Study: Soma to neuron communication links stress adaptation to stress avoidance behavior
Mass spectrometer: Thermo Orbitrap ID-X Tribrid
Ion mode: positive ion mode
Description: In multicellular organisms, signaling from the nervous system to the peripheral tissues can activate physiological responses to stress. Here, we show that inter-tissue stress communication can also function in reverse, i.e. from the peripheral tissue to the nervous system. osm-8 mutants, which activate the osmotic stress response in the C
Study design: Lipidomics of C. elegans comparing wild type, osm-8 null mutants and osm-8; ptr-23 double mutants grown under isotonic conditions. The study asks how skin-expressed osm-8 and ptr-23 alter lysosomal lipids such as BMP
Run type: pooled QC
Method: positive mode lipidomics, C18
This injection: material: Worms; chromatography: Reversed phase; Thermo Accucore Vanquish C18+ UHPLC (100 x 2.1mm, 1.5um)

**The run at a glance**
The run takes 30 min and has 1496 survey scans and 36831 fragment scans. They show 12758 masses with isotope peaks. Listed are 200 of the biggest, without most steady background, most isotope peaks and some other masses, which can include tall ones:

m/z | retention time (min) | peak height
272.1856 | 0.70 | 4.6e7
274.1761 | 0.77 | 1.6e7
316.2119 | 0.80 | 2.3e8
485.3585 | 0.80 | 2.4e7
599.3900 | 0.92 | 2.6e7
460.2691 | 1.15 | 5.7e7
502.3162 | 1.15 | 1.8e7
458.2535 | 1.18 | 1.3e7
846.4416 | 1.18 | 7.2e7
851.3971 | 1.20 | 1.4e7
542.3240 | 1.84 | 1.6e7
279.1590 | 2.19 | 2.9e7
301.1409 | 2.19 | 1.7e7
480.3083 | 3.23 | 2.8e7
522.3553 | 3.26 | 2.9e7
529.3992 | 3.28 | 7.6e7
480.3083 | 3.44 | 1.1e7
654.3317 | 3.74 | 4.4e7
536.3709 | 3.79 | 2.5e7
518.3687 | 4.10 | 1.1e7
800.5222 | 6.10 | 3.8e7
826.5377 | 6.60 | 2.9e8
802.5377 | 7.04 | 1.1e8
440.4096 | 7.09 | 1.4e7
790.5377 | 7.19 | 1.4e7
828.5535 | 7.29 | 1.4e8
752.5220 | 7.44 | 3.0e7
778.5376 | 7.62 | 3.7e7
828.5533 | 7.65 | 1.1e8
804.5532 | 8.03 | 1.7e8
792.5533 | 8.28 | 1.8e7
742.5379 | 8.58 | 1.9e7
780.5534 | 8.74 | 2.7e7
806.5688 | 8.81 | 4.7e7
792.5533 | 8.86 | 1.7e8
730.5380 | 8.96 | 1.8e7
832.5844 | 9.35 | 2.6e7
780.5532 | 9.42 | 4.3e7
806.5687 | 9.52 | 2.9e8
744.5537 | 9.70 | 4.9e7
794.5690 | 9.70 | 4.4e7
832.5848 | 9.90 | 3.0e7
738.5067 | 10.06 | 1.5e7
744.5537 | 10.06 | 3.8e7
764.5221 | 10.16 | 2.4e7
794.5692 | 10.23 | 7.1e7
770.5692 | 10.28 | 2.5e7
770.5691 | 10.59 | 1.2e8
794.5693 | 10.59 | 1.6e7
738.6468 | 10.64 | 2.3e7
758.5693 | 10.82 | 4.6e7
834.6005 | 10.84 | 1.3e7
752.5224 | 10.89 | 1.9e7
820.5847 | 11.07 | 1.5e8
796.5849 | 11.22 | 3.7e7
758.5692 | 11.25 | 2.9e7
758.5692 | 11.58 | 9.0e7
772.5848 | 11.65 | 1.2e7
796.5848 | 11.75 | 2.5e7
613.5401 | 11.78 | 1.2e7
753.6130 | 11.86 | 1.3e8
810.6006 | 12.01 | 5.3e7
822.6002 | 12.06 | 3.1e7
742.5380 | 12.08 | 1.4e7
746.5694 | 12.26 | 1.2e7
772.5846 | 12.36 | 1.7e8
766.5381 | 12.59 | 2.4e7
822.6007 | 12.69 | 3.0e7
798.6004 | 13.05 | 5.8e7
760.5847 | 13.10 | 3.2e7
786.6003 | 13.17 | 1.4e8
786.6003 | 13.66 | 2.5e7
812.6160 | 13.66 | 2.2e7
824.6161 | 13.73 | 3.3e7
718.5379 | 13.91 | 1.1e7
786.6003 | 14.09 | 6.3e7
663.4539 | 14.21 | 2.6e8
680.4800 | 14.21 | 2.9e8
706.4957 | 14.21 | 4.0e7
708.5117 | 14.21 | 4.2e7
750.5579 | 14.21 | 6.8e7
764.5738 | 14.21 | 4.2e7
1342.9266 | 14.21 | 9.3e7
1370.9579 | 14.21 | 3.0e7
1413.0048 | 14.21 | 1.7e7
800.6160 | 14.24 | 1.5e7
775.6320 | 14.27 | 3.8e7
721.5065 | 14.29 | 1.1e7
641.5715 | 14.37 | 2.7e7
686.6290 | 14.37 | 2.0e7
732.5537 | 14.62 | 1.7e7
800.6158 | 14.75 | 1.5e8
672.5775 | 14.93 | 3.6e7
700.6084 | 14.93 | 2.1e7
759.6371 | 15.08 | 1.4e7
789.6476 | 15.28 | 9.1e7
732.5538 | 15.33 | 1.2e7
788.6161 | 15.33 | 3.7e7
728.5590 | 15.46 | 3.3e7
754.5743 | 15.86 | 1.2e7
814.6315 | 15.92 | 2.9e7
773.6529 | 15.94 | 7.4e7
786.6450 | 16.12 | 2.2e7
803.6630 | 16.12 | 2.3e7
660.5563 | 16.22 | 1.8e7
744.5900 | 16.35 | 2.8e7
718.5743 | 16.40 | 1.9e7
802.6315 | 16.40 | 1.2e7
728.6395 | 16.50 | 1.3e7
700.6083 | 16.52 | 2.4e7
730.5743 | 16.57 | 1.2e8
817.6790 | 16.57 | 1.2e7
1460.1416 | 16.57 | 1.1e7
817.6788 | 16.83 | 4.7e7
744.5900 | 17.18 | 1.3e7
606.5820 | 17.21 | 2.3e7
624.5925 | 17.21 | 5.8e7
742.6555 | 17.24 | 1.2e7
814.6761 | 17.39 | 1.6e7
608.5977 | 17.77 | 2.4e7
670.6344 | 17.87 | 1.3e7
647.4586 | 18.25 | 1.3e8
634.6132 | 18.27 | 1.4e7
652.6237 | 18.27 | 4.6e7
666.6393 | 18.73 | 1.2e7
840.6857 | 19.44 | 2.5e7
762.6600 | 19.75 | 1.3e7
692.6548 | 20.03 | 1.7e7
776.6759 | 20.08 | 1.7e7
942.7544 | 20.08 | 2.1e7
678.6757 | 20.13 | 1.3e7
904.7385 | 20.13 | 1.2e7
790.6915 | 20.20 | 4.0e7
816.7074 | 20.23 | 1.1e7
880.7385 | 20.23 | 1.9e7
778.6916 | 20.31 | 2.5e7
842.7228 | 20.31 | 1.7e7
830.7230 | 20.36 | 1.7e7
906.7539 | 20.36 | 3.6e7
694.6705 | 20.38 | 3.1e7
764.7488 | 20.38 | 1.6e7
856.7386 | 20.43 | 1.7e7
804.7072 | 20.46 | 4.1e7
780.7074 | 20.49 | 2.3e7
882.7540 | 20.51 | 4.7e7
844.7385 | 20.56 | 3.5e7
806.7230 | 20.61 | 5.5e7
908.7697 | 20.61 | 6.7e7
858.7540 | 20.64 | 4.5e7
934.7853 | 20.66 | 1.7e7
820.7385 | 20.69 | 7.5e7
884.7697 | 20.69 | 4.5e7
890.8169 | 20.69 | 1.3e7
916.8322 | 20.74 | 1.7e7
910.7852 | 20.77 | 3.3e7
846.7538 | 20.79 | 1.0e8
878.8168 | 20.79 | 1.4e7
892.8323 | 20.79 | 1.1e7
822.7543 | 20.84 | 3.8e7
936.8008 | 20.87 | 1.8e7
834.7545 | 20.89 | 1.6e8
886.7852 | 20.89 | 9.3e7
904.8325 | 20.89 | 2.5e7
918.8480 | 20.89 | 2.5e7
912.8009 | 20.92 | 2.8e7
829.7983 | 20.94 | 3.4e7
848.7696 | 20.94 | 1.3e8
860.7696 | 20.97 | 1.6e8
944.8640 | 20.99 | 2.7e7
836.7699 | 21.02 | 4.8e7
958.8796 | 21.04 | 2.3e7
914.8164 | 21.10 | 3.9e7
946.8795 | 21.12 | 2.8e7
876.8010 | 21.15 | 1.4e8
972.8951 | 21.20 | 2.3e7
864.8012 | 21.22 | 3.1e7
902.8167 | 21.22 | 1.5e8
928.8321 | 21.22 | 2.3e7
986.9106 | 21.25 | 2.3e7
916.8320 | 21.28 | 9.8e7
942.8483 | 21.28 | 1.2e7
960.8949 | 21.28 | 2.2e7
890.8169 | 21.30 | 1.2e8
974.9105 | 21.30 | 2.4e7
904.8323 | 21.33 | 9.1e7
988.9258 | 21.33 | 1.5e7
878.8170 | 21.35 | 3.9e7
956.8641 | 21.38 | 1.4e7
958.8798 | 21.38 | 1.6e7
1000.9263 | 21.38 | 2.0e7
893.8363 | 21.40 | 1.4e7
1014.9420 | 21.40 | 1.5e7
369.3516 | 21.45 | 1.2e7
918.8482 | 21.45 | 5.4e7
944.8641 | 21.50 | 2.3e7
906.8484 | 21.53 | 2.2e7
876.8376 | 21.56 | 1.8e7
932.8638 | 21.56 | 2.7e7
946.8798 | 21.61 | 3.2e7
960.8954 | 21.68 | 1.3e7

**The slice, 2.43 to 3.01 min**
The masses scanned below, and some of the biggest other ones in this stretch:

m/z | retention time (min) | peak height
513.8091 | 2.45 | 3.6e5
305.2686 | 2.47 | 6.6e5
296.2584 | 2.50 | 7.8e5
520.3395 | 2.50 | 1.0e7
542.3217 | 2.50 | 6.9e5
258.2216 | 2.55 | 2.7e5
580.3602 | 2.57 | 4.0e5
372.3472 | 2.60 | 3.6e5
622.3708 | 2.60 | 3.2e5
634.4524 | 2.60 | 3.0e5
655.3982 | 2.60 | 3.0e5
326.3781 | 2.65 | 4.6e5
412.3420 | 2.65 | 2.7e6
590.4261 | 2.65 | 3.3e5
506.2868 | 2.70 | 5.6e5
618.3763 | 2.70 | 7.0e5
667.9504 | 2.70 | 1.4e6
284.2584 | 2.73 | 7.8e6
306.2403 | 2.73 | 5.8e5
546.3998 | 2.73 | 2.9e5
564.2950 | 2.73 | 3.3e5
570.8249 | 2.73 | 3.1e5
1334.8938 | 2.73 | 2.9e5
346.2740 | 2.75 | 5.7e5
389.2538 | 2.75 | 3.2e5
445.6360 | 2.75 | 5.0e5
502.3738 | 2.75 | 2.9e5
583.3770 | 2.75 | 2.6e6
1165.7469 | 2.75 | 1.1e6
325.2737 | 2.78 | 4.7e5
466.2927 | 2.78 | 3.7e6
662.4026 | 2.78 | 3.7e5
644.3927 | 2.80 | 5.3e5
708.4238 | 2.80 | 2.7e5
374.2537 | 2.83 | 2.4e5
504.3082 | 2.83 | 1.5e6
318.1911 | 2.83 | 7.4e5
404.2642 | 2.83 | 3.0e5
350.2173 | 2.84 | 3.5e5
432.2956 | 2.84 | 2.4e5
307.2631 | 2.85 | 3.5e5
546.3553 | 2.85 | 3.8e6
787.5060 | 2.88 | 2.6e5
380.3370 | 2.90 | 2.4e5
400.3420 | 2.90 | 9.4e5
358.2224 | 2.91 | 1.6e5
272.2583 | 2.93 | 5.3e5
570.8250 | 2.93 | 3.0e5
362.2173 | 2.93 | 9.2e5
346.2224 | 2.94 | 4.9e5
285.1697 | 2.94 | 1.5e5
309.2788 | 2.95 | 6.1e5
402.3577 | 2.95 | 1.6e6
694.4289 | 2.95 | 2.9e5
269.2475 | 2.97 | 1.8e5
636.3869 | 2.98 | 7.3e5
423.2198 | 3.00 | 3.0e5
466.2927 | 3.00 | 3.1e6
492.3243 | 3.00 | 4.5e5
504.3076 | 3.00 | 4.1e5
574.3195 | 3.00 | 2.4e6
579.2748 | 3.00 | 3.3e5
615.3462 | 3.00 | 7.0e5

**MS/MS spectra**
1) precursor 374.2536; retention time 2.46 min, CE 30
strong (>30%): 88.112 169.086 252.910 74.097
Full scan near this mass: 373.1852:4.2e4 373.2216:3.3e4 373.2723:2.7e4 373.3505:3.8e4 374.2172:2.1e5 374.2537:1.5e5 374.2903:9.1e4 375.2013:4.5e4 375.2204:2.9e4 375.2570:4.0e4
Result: Tentative composition C19H36NO6+. The spectrum may be mixed.
Assigned peaks: 169.086 C9H13O3+; 88.112 C5H14N+; 74.097 C4H12N+

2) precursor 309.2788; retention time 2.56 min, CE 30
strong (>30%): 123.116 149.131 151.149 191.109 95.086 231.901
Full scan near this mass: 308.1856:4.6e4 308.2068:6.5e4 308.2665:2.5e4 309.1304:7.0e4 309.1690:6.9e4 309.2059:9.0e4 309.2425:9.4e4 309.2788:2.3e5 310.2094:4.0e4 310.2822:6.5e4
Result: The ion is C20H37O2+.
Assigned peaks: 149.131 C11H17+ (C9H20O2 lost); 123.116 C9H15+ (C11H22O2 lost); 95.086 C7H11+
Chance of each structure for C20H36O2 [M+H]+: Sclareol, C=CC(C)(O)CCC1C(C)(O)CCC2C(C)(C)CCCC21C, p=0.47; CCCC(CO)OC1CC(C)(C)C2CCC3(C)CCCC12C3, p=0.06; something else, p=0.47

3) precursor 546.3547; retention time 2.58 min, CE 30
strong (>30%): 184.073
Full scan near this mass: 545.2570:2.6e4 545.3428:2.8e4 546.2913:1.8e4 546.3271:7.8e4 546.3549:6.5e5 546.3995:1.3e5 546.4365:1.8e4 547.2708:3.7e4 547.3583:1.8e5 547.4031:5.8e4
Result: The ion is C28H53NO7P+. Likely class: Glycerophospholipids.
Assigned peaks: 184.073 C5H15NO4P+

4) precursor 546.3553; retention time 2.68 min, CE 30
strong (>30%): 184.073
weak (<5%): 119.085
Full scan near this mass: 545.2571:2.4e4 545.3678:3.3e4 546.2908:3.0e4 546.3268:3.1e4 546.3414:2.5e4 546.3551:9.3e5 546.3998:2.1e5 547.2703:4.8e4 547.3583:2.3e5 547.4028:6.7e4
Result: lysophosphatidylcholine; LPC 20:3; C28H52NO7P; [M+H]+. Double-bond position and branching are not determined.
Assigned peaks: 184.073 C5H15NO4P+; 119.085 C9H11+

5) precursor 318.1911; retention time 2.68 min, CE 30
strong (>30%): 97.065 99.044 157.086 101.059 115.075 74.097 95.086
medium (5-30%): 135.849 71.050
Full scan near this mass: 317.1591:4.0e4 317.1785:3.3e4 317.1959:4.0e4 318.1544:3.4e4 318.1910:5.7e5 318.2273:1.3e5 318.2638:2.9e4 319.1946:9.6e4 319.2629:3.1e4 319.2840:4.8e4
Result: The ion is C15H28NO6+.
Assigned peaks: 157.086 C8H13O3+ (C7H15NO3 lost); 115.075 C6H11O2+; 101.059 C5H9O2+; 99.044 C5H7O2+; 97.065 C6H9O+; 95.086 C7H11+; 71.050 C4H7O+

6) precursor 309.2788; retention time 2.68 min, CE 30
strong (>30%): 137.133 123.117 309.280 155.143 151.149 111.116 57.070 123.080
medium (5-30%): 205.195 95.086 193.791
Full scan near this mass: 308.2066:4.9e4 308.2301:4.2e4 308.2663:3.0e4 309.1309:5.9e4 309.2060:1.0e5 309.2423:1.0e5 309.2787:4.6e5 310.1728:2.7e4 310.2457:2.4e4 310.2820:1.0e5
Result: The ion is C20H37O2+.
Assigned peaks: 309.280 C20H37O2+ precursor; 205.195 C15H25+ (C5H12O2 lost); 155.143 C10H19O+ (C10H18O lost); 151.149 C11H19+ (C9H18O2 lost); 137.133 C10H17+ (C10H20O2 lost); 123.117 C9H15+ (C11H22O2 lost); 123.080 C8H11O+ (C12H26O lost); 111.116 C8H15+ (C12H22O2 lost); 95.086 C7H11+; 57.070 C4H9+

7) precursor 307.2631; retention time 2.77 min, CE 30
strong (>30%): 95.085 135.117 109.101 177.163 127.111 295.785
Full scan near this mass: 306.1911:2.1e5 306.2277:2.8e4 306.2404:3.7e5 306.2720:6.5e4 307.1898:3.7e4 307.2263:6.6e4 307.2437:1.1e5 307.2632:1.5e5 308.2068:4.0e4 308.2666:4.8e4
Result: The ion is C20H35O2+.
Assigned peaks: 177.163 C13H21+ (C7H14O2 lost); 135.117 C10H15+ (C10H20O2 lost); 127.111 C8H15O+ (C12H20O lost); 109.101 C8H13+ (C12H22O2 lost); 95.085 C7H11+

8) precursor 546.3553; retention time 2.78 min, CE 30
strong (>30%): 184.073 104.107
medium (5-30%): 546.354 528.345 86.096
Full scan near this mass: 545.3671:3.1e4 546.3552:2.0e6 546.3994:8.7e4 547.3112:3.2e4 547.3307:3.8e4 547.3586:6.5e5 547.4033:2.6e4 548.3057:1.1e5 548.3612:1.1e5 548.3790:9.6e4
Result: [M+H]+ of LPC 20:3, C28H52NO7P (rule-based lipid annotation).
Assigned peaks: 546.354 C28H53NO7P+ precursor; 528.345 C28H51NO6P+ (H2O lost); 184.073 C5H15NO4P+; 104.107 C5H14NO+; 86.096 C5H12N+

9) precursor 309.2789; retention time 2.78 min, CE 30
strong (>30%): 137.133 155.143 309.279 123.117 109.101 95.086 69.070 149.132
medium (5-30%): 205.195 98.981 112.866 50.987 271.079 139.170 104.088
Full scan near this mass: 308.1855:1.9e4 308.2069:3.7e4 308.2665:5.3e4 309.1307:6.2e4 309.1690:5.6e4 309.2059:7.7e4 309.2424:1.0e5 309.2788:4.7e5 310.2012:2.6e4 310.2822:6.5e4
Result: The ion is C20H37O2+.
Assigned peaks: 309.279 C20H37O2+ precursor; 205.195 C15H25+ (C5H12O2 lost); 155.143 C10H19O+ (C10H18O lost); 149.132 C11H17+ (C9H20O2 lost); 137.133 C10H17+ (C10H20O2 lost); 123.117 C9H15+ (C11H22O2 lost); 109.101 C8H13+; 95.086 C7H11+; 69.070 C5H9+

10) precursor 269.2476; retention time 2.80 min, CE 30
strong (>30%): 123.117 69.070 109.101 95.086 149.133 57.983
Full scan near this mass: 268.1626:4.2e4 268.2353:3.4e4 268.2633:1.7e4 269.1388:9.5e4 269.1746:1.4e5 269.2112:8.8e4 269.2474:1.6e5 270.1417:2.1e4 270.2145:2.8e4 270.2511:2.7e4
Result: The ion is C17H33O2+.
Assigned peaks: 123.117 C9H15+ (C8H18O2 lost); 109.101 C8H13+ (C9H20O2 lost); 95.086 C7H11+ (C10H22O2 lost); 69.070 C5H9+
Chance of each structure for C17H32O2 [M+H]+: CCC1(O)CCC2C(C)(C)CCCC2(C)C1CCO, p=0.22; CC1(C)CCCC2(C)C1CCCC(C)(O)C2CCO, p=0.05; something else, p=0.73

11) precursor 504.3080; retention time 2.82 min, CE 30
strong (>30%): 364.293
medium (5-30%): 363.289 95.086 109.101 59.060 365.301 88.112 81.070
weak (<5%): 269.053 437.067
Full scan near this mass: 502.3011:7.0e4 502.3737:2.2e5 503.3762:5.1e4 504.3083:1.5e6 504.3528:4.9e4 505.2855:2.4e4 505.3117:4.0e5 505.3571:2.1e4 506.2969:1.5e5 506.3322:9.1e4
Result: The ion is C25H47NO7P+. This scan alone may not settle the call.

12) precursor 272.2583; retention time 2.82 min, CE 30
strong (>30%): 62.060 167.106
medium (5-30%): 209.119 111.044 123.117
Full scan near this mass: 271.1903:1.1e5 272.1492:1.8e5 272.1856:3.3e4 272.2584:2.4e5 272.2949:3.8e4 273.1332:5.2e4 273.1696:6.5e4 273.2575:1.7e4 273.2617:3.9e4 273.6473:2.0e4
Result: The ion is C16H34NO2+.
Assigned peaks: 123.117 C9H15+; 62.060 C2H8NO+
Chance of each structure for C16H33NO2 [M+H]+: Myristoyl Ethanolamide, CCCCCCCCCCCCCC(=O)NCCO, p=0.14; something else, p=0.86

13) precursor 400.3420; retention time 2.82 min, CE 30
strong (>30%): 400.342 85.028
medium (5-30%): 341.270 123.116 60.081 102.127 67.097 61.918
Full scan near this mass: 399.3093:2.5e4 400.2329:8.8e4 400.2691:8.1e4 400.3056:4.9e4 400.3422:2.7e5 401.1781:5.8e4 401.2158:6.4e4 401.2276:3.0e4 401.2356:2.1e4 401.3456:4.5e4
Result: The ion is C23H46NO4+. Likely class: Fatty Acyls.
Assigned peaks: 400.342 C23H46NO4+ precursor; 123.116 C9H15+; 102.127 C6H16N+; 85.028 C4H5O2+; 60.081 C3H10N+

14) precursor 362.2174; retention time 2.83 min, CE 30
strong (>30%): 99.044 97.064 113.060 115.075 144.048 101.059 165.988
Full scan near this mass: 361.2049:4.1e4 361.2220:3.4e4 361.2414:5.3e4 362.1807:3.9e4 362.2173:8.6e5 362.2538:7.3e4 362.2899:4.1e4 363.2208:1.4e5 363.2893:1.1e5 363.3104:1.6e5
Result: Likely formula C17H28O7 ([M+NH4]+, ion C17H32NO7+).
Assigned peaks: 115.075 C6H11O2+; 113.060 C6H9O2+; 101.059 C5H9O2+; 99.044 C5H7O2+; 97.064 C6H9O+
Chance of each structure for C17H28O7 [M+NH4]+: [6-oxo-6-(2-prop-2-enoyloxyethoxy)hexyl] 6-hydroxyhexanoate, C=CC(=O)OCCOC(=O)CCCCCOC(=O)CCCCCO, p=0.11; C=CC(=O)OCCCOC(C1COC(C)(C)O1)C1COC(C)(C)O1, p=0.04; something else, p=0.85

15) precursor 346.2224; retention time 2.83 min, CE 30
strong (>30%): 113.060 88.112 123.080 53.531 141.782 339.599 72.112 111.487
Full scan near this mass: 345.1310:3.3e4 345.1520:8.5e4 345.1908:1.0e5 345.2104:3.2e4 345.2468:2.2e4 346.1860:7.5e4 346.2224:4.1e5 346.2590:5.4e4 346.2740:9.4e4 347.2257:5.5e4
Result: The ion is C17H32NO6+. Some main peaks are unassigned, so the spectrum may be mixed.

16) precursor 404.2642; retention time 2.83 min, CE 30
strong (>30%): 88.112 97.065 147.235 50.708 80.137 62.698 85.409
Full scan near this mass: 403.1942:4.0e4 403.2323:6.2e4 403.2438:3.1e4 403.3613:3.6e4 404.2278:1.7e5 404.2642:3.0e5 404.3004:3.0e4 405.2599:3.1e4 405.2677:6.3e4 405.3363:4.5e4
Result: Tentative composition C20H38NO7+. This scan alone may not settle the call. Some main peaks are unassigned, so the spectrum may be mixed.

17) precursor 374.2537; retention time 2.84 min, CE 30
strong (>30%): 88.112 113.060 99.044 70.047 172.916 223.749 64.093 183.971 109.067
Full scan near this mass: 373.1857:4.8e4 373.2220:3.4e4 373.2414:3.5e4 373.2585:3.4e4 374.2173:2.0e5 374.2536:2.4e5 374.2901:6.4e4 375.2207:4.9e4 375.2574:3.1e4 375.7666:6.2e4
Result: Tentative composition C19H36NO6+. This scan alone may not settle the call. Some main peaks are unassigned, so the spectrum may be mixed. The spectrum may be mixed.

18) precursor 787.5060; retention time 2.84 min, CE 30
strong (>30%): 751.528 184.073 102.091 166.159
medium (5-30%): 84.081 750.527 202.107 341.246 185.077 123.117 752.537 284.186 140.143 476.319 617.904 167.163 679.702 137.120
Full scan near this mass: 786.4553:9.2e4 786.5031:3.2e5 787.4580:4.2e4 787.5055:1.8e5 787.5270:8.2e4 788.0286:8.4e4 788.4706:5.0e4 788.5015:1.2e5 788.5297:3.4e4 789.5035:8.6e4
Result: Neutral losses: HCl to 751.528. By mass alone: 166.159 C11H20N+, 140.143 C9H18N+, 123.117 C9H15+, 102.091 C5H12NO+, 84.081 C5H10N+. Often a marker: 84.081 (lysine or pipecolate immonium); isomers are possible. No confident formula. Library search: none. The spectrum may be mixed.

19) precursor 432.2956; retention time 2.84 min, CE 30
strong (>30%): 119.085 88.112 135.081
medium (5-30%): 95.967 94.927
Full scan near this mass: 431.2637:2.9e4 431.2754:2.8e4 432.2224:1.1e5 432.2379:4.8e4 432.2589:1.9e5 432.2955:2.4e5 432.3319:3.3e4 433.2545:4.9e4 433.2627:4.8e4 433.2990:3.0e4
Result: Tentative composition C22H42NO7+. This scan alone may not settle the call. The spectrum may be mixed.
Assigned peaks: 135.081 C9H11O+; 119.085 C9H11+; 88.112 C5H14N+

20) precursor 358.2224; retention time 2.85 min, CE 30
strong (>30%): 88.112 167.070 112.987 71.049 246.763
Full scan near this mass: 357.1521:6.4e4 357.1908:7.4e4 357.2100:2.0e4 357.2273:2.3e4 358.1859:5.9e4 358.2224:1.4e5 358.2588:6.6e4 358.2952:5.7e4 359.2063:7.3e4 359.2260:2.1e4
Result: Tentative composition C18H32NO6+. This ion alone may not settle the call. The spectrum may be mixed.
Assigned peaks: 167.070 C9H11O3+ (C9H21NO3 lost); 112.987 C4HO4+; 88.112 C5H14N+; 71.049 C4H7O+

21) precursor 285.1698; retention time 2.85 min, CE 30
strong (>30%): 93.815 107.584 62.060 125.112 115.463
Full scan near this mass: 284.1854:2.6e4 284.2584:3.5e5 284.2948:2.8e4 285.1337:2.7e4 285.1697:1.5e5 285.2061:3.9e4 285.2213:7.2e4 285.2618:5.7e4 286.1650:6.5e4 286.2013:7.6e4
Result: Tentative composition C15H25O5+. This scan alone may not settle the call. Some main peaks are unassigned, so the spectrum may be mixed. The spectrum may be mixed.

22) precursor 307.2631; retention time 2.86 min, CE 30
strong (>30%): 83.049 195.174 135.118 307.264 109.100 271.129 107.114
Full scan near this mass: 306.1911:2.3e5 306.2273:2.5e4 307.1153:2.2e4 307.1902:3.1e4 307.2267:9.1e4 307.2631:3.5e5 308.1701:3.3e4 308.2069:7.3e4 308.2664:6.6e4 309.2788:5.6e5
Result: Tentative composition C20H35O2+.
Assigned peaks: 307.264 C20H35O2+ precursor; 195.174 C13H23O+ (C7H12O lost); 109.100 C8H13+ (C12H22O2 lost); 83.049 C5H7O+
Chance of each structure for C20H34O2 [M+H]+: 3,7,11,15-tetramethylhexadeca-2,6,10,13-tetraene-1,15-diol, CC(=CCCC(C)=CCCC(C)=CCO)CC=CC(C)(C)O, p=0.06; 16-hydroxy-2,6,10,14-tetramethylhexadeca-2,6,14-trien-4-one, CC(C)=CC(=O)CC(C)=CCCC(C)CCCC(C)=CCO, p=0.04; something else, p=0.90

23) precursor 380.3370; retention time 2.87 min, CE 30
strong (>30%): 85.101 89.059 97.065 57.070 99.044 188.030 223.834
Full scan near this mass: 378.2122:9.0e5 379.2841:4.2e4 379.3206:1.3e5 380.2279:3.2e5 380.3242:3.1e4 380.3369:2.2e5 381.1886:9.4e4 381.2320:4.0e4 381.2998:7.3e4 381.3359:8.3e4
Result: Tentatively 3,6,9,12-Tetraoxatetracosan-1-ol, CCCCCCCCCCCCOCCOCCOCCOCCO or a related isomer (C20H42O5, [M+NH4]+). The spectrum may be mixed.
Assigned peaks: 99.044 C5H7O2+; 97.065 C6H9O+; 85.101 C6H13+; 57.070 C4H9+

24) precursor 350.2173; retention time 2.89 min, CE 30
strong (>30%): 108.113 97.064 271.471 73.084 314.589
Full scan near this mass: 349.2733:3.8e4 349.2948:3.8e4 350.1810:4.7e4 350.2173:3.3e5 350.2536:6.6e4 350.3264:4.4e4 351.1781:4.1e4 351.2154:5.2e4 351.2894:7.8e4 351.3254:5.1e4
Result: Tentative composition C16H32NO7+. This scan alone may not settle the call. Some main peaks are unassigned, so the spectrum may be mixed.

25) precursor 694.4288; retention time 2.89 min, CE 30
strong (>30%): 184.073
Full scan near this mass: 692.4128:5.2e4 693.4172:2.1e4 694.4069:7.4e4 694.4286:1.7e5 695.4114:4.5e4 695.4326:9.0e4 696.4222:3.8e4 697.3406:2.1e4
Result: Tentative composition C34H65NO11P+. This ion alone may not settle the call.
Assigned peaks: 184.073 C5H15NO4P+

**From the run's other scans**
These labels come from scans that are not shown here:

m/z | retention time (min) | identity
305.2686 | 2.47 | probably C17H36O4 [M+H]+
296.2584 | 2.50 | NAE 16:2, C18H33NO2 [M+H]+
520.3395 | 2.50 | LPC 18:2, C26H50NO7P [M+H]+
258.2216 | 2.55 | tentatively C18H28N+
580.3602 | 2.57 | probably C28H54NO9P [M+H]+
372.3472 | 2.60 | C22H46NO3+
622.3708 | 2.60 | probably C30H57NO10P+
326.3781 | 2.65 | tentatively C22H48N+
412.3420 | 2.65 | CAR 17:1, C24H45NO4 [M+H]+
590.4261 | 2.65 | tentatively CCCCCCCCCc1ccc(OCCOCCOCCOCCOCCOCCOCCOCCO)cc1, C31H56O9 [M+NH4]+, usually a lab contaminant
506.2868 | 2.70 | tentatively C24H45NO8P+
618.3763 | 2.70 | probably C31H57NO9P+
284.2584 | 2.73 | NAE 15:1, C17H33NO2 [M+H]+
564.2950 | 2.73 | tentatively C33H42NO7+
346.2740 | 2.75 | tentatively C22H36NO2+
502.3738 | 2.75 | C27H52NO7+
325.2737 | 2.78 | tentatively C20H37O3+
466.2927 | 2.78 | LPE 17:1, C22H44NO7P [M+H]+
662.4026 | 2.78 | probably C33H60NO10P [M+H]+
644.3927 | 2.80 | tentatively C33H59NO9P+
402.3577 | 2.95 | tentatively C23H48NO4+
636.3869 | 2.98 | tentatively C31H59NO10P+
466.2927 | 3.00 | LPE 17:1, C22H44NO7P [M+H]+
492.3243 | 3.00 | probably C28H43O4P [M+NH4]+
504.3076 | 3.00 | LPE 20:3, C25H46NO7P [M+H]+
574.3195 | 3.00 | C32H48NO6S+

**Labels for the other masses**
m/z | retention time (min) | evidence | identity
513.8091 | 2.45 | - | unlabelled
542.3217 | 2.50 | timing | probably [M+Na]+ of the molecule that gives 520.3395 (LPC 18:2)
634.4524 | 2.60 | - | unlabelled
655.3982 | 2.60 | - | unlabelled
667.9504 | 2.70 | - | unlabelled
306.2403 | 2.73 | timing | probably [M+Na]+ of the molecule that gives 284.2584 (NAE 15:1)
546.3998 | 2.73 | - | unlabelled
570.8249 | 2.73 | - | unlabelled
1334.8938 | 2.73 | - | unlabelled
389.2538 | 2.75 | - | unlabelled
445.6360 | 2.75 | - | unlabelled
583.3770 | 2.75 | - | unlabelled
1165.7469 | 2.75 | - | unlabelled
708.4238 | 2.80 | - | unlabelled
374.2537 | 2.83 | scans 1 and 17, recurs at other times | tentatively C19H36NO6+ (the spectrum may be mixed) (perhaps background, or a peak's tail)
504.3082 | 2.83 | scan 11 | probably C25H47NO7P+
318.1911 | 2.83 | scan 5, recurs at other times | C15H28NO6+ (perhaps background, or a peak's tail)
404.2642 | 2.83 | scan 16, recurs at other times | tentatively C20H38NO7+ (the spectrum may be mixed) (perhaps background, or a peak's tail)
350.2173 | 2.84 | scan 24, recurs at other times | tentatively C16H32NO7+ (the spectrum may be mixed) (perhaps background, or a peak's tail)
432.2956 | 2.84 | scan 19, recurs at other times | tentatively C22H42NO7+ (the spectrum may be mixed) (perhaps background, or a peak's tail)
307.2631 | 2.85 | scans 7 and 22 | C20H35O2+
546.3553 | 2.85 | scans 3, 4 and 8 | LPC 20:3, C28H52NO7P [M+H]+
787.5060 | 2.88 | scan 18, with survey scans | probably an isotope peak of 786.5031
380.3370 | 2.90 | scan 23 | tentatively 3,6,9,12-Tetraoxatetracosan-1-ol or an isomer, C20H42O5 [M+NH4]+ (the spectrum may be mixed), usually a lab contaminant
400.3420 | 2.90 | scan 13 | C23H46NO4+
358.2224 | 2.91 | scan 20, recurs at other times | tentatively C18H32NO6+ (the spectrum may be mixed) (perhaps background, or a peak's tail)
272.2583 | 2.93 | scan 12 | C16H34NO2+
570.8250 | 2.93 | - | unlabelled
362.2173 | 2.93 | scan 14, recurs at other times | probably C17H28O7 [M+NH4]+ (perhaps background, or a peak's tail)
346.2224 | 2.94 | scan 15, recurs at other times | probably C17H32NO6+ (the spectrum may be mixed) (perhaps background, or a peak's tail)
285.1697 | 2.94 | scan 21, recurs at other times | tentatively C15H25O5+ (the spectrum may be mixed) (perhaps background, or a peak's tail)
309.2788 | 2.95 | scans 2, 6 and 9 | C20H37O2+
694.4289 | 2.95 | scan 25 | tentatively C34H65NO11P+
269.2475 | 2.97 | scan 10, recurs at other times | C17H33O2+ (perhaps background, or a peak's tail)
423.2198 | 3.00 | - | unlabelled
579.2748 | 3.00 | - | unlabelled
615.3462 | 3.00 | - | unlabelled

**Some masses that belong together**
- At 2.50 min, 2 masses probably come from one molecule, LPC 18:2 (C26H50NO7P): 520.3395 [M+H]+ and 542.3217 [M+Na]+.
- At 2.73 min, 2 masses probably come from one molecule, NAE 15:1 (C17H33NO2): 284.2584 [M+H]+ and 306.2403 [M+Na]+.